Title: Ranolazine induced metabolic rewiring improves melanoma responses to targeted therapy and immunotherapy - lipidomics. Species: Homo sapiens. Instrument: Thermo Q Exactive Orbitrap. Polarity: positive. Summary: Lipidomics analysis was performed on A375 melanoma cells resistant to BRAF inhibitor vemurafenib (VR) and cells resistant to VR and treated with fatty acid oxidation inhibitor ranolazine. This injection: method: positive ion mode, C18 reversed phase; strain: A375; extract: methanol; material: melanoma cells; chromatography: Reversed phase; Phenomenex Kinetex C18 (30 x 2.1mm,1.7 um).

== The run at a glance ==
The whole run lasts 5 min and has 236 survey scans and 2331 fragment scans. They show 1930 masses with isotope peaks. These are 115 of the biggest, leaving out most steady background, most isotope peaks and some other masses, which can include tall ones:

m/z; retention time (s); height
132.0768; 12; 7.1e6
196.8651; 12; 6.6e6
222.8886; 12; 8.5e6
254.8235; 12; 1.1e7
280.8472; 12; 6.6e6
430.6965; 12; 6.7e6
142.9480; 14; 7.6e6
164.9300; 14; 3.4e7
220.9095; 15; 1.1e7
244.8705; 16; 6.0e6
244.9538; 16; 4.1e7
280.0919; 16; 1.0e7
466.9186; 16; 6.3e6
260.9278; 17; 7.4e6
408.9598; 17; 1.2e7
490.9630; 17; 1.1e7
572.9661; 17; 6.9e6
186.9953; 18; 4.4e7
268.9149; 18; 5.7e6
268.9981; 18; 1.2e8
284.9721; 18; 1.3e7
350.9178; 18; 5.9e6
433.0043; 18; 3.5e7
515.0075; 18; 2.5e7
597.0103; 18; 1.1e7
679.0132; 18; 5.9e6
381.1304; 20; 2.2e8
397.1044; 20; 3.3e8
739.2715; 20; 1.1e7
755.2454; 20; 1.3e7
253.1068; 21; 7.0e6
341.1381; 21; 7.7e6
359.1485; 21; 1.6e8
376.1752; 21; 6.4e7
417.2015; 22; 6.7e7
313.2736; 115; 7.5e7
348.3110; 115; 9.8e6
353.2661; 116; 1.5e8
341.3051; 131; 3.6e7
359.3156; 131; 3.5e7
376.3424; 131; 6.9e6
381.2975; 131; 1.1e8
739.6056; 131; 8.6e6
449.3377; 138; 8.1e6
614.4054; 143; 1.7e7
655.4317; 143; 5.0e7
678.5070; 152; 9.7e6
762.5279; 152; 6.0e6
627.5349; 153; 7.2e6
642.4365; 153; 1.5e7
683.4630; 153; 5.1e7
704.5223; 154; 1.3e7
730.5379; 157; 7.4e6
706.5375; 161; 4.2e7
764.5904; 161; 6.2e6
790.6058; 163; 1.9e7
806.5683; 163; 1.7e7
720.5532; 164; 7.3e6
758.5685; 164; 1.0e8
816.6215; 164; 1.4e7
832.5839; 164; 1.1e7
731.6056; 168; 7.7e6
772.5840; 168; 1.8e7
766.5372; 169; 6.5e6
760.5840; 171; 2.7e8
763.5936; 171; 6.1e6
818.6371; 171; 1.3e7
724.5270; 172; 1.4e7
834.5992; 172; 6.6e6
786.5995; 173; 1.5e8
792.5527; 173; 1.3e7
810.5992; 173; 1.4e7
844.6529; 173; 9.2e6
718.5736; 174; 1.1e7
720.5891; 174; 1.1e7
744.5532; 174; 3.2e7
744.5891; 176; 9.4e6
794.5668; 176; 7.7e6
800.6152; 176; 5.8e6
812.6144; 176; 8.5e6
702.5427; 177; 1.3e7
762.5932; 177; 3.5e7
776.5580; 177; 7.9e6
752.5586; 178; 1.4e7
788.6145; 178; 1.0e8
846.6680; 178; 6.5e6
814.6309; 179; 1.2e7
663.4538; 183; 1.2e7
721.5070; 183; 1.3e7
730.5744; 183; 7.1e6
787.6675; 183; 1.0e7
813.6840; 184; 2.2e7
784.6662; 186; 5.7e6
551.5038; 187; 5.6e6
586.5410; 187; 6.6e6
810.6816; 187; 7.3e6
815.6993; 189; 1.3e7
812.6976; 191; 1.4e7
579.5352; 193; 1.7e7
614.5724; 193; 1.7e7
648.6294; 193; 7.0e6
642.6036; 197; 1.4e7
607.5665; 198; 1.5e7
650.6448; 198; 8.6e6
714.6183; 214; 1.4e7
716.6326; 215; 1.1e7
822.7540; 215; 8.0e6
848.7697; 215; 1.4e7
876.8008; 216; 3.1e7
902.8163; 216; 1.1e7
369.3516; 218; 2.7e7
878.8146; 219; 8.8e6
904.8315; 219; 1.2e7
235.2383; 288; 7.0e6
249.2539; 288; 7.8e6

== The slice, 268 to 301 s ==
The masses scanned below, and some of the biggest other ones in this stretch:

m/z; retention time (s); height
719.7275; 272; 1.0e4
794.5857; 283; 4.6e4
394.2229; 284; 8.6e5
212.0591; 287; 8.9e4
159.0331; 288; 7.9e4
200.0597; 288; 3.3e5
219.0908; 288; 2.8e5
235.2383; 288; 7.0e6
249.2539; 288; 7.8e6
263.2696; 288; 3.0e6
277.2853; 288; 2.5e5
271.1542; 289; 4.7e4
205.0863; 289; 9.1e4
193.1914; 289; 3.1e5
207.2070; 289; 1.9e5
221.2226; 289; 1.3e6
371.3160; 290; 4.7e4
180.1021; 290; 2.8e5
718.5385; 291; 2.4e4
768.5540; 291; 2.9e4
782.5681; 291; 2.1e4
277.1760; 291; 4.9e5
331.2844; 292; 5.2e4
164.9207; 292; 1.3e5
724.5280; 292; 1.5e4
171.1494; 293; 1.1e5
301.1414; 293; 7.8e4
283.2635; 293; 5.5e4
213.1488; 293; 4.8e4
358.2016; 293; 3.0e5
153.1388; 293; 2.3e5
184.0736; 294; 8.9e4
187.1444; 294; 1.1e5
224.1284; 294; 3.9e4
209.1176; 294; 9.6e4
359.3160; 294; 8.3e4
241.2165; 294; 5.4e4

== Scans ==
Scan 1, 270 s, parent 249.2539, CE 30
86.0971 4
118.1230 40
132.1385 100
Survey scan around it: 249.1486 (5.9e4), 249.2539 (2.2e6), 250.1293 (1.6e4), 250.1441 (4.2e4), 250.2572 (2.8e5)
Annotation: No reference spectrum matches. No confident formula. By mass alone: 132.1385 C7H18NO+, 118.1230 C6H16NO+.

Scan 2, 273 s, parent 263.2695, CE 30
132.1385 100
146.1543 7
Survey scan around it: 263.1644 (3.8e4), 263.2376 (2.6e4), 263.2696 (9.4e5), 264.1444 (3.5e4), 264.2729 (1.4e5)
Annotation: Possibly a dimer of the ion at 132.1385. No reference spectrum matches. No confident formula. By mass alone: 146.1543 C8H20NO+, 132.1385 C7H18NO+.

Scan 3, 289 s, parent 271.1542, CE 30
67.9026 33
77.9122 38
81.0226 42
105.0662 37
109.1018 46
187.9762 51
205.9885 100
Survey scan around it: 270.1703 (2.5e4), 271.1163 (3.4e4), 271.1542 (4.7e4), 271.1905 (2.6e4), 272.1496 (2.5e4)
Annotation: Best ion formula, uncertain: C14H23O5+. Another ion of the same compound would help confirm this. Some main peaks are unassigned, so the spectrum may be mixed. The spectrum may be mixed.

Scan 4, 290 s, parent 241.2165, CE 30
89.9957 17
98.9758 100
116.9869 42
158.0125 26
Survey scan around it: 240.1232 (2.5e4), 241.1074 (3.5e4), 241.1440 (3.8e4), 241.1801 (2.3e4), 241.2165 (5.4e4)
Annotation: Best ion formula, uncertain: C15H29O2+. A better scan would help confirm this. Some main peaks are unassigned, so the spectrum may be mixed. The spectrum may be mixed.

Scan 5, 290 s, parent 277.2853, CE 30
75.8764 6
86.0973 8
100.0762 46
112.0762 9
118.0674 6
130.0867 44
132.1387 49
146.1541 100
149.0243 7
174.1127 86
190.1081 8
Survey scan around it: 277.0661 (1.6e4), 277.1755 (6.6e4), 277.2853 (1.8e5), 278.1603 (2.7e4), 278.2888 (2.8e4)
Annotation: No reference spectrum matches. No confident formula. By mass alone: 146.1541 C8H20NO+, 132.1387 C7H18NO+.

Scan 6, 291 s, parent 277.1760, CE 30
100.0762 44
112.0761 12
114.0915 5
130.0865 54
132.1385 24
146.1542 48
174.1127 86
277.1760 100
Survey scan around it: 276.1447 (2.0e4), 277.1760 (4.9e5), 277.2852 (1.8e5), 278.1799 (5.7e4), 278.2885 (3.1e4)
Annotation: C12H25N2O5+; most likely C12H24N2O5 as [M+H]+. No structure assigned. Estimated probability 0.75.
Annotated peaks:
m/z 100.0762 C5H10NO+
m/z 112.0761 C6H10NO+
m/z 114.0915 C6H12NO+
m/z 130.0865 C6H12NO2+
m/z 132.1385 C7H18NO+
m/z 146.1542 C8H20NO+
m/z 174.1127 C8H16NO3+
m/z 277.1760 C12H25N2O5+ precursor

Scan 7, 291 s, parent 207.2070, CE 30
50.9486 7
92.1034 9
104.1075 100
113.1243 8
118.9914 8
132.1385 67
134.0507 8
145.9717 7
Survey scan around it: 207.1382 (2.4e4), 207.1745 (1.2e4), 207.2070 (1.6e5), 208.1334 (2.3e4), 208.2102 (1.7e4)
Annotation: Possibly a dimer of the ion at 104.1075. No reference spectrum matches. No confident formula. By mass alone: 132.1385 C7H18NO+, 104.1075 C5H14NO+. Commonly read as 104.1075 (choline), though other structures fit.

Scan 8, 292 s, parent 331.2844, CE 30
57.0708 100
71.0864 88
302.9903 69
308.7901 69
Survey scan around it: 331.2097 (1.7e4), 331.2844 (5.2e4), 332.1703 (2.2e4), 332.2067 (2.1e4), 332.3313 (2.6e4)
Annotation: The ion is C19H39O4+. Estimated probability 0.98.
Annotated peaks:
m/z 57.0708 C4H9+
m/z 71.0864 C5H11+

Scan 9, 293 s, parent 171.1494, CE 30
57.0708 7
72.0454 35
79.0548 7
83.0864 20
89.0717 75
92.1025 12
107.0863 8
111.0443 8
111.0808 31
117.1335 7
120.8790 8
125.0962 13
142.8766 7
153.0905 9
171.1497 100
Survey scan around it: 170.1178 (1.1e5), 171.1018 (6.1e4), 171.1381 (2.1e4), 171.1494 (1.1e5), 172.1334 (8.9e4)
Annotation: [M+H]+ of C9H18N2O; best candidate, uncertain: 3-Cyclohexyl-1,1-dimethylurea, CN(C)C(=O)NC1CCCCC1. Estimated probability 0.60. The spectrum may be mixed.
Annotated peaks:
m/z 57.0708 C4H9+
m/z 72.0454 C3H6NO+
m/z 79.0548 C6H7+
m/z 83.0864 C6H11+
m/z 89.0717 C3H9N2O+
m/z 107.0863 C8H11+
m/z 111.0808 C7H11O+
m/z 125.0962 C8H13O+
m/z 171.1497 C9H19N2O+ precursor
Candidates for C9H18N2O [M+H]+, with the chance of each:
0.60 3-Cyclohexyl-1,1-dimethylurea, CN(C)C(=O)NC1CCCCC1
0.40 other

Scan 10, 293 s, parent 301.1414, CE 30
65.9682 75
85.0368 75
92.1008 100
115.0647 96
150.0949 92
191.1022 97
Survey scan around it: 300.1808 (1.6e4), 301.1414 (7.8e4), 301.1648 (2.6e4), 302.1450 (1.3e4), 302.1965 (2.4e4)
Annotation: Best ion formula, uncertain: C16H22NaO4+. A better scan would help confirm this. Some main peaks are unassigned, so the spectrum may be mixed.

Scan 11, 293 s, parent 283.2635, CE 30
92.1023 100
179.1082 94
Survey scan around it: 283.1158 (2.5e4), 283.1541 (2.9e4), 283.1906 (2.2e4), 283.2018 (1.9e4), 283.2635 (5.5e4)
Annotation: Best ion formula, uncertain: C18H35O2+. A better scan would help confirm this. The spectrum may be mixed.

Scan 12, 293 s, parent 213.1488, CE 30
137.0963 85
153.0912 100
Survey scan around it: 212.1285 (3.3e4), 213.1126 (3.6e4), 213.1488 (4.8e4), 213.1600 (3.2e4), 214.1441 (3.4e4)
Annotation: The ion is C12H21O3+. Another ion of the same compound would help confirm this. Estimated probability 0.94.
Annotated peaks:
m/z 137.0963 C9H13O+
m/z 153.0912 C9H13O2+

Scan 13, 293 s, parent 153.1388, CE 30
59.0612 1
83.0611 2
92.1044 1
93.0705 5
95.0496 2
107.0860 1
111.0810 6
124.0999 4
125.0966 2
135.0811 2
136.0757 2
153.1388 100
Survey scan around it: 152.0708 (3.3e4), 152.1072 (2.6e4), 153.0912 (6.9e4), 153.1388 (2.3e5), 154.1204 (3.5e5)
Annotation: Best ion formula, uncertain: C9H17N2+.

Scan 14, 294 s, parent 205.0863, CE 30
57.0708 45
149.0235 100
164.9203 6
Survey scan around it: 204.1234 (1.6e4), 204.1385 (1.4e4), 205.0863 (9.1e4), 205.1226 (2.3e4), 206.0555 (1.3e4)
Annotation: Best ion formula, uncertain: C12H13O3+. Estimated probability 0.76. Class: Benzene and substituted derivatives.
Annotated peaks:
m/z 57.0708 C4H9+
m/z 149.0235 C8H5O3+

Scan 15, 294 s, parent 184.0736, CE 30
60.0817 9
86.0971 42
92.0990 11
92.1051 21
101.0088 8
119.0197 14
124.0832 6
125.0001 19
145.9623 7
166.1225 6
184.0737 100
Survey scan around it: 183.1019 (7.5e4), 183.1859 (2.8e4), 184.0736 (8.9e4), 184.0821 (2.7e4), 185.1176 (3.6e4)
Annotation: The ion is C5H15NO4P+. The spectrum may be mixed.

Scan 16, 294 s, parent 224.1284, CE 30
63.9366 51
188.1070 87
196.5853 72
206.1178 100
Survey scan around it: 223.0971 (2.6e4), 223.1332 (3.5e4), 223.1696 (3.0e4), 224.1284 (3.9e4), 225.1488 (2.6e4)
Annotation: Best ion formula, uncertain: C12H18NO3+.

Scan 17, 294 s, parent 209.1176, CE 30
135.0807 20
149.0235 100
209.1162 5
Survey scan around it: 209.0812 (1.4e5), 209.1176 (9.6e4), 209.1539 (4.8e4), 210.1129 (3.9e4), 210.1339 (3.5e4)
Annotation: The ion is C12H17O3+. A better scan would help confirm this. Some main peaks are unassigned, so the spectrum may be mixed. The spectrum may be mixed.

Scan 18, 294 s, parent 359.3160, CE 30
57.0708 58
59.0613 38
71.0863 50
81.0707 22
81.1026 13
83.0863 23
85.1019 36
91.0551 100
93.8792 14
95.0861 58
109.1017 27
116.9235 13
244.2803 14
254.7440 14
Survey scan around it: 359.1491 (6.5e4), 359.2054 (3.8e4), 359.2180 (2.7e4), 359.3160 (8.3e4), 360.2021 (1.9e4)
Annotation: Likely the lipid MG 18:0 (C21H42O4, [M+H]+). Estimated probability 0.72. The spectrum may be mixed.
Annotated peaks:
m/z 57.0708 C4H9+
m/z 71.0863 C5H11+
m/z 81.0707 C6H9+
m/z 83.0863 C6H11+
m/z 85.1019 C6H13+
m/z 91.0551 C7H7+
m/z 95.0861 C7H11+
m/z 109.1017 C8H13+

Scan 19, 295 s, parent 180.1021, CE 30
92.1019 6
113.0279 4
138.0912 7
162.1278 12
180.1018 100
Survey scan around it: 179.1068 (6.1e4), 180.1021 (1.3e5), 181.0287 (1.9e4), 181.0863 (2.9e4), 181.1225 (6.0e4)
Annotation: The ion is C10H14NO2+. A better scan would help confirm this.

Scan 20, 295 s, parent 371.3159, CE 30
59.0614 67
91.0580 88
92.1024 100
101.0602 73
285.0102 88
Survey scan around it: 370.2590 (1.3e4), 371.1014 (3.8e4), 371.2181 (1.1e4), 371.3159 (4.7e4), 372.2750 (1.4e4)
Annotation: Best ion formula, uncertain: C22H43O4+. A better scan would help confirm this. Some main peaks are unassigned, so the spectrum may be mixed. The spectrum may be mixed.

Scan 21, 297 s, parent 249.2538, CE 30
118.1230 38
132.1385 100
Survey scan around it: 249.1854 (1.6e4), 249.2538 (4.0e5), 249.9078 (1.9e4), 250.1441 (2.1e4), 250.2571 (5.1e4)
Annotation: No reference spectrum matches. No confident formula. By mass alone: 132.1385 C7H18NO+, 118.1230 C6H16NO+.

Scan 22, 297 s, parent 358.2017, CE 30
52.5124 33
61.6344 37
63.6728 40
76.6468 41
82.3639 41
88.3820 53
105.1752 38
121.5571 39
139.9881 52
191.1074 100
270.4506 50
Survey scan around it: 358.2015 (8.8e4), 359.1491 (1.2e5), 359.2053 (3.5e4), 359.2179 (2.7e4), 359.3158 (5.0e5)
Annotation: The ion is C21H28NO4+. A better scan would help confirm this. Some main peaks are unassigned, so the spectrum may be mixed.

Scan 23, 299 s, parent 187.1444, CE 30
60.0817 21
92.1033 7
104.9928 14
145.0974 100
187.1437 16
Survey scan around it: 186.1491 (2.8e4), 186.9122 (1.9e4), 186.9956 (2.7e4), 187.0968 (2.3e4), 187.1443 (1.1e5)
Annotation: The ion is C9H19N2O2+. Another ion of the same compound would help confirm this. Estimated probability 0.96.
Annotated peaks:
m/z 60.0817 C3H10N+
m/z 145.0974 C6H13N2O2+
m/z 187.1437 C9H19N2O2+ precursor

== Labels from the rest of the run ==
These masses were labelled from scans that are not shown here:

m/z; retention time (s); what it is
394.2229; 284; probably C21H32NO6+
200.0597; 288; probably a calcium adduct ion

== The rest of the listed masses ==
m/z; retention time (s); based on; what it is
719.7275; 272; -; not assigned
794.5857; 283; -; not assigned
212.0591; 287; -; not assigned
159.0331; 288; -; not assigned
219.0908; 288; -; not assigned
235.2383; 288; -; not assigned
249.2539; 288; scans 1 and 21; not assigned
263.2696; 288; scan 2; not assigned
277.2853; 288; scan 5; not assigned
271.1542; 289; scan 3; tentatively C14H23O5+ (the spectrum may be mixed)
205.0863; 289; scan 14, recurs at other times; tentatively C12H13O3+ (perhaps background, or a peak's tail)
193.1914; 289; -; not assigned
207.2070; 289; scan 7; not assigned
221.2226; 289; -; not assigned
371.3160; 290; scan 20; tentatively C22H43O4+ (the spectrum may be mixed)
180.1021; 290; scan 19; probably C10H14NO2+
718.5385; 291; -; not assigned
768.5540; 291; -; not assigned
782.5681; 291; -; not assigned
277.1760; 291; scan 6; probably C12H24N2O5 [M+H]+
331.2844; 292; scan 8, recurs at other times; C19H39O4+ (perhaps background, or a peak's tail)
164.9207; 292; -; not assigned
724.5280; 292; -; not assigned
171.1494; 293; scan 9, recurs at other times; tentatively 3-Cyclohexyl-1,1-dimethylurea, C9H18N2O [M+H]+ (the spectrum may be mixed) (perhaps background, or a peak's tail)
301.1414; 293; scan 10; tentatively C16H22NaO4+ (the spectrum may be mixed)
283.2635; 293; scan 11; tentatively C18H35O2+ (the spectrum may be mixed)
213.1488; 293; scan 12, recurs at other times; probably C12H21O3+ (perhaps background, or a peak's tail)
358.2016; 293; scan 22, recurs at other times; probably C21H28NO4+ (the spectrum may be mixed) (perhaps background, or a peak's tail)
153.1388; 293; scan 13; tentatively C9H17N2+
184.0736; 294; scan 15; probably C5H15NO4P+ (the spectrum may be mixed)
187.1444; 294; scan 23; probably C9H19N2O2+
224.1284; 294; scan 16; tentatively C12H18NO3+
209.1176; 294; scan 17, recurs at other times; probably C12H17O3+ (the spectrum may be mixed) (perhaps background, or a peak's tail)
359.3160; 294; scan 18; likely MG 18:0, C21H42O4 [M+H]+ (the spectrum may be mixed)
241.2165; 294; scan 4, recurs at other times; tentatively C15H29O2+ (the spectrum may be mixed) (perhaps background, or a peak's tail)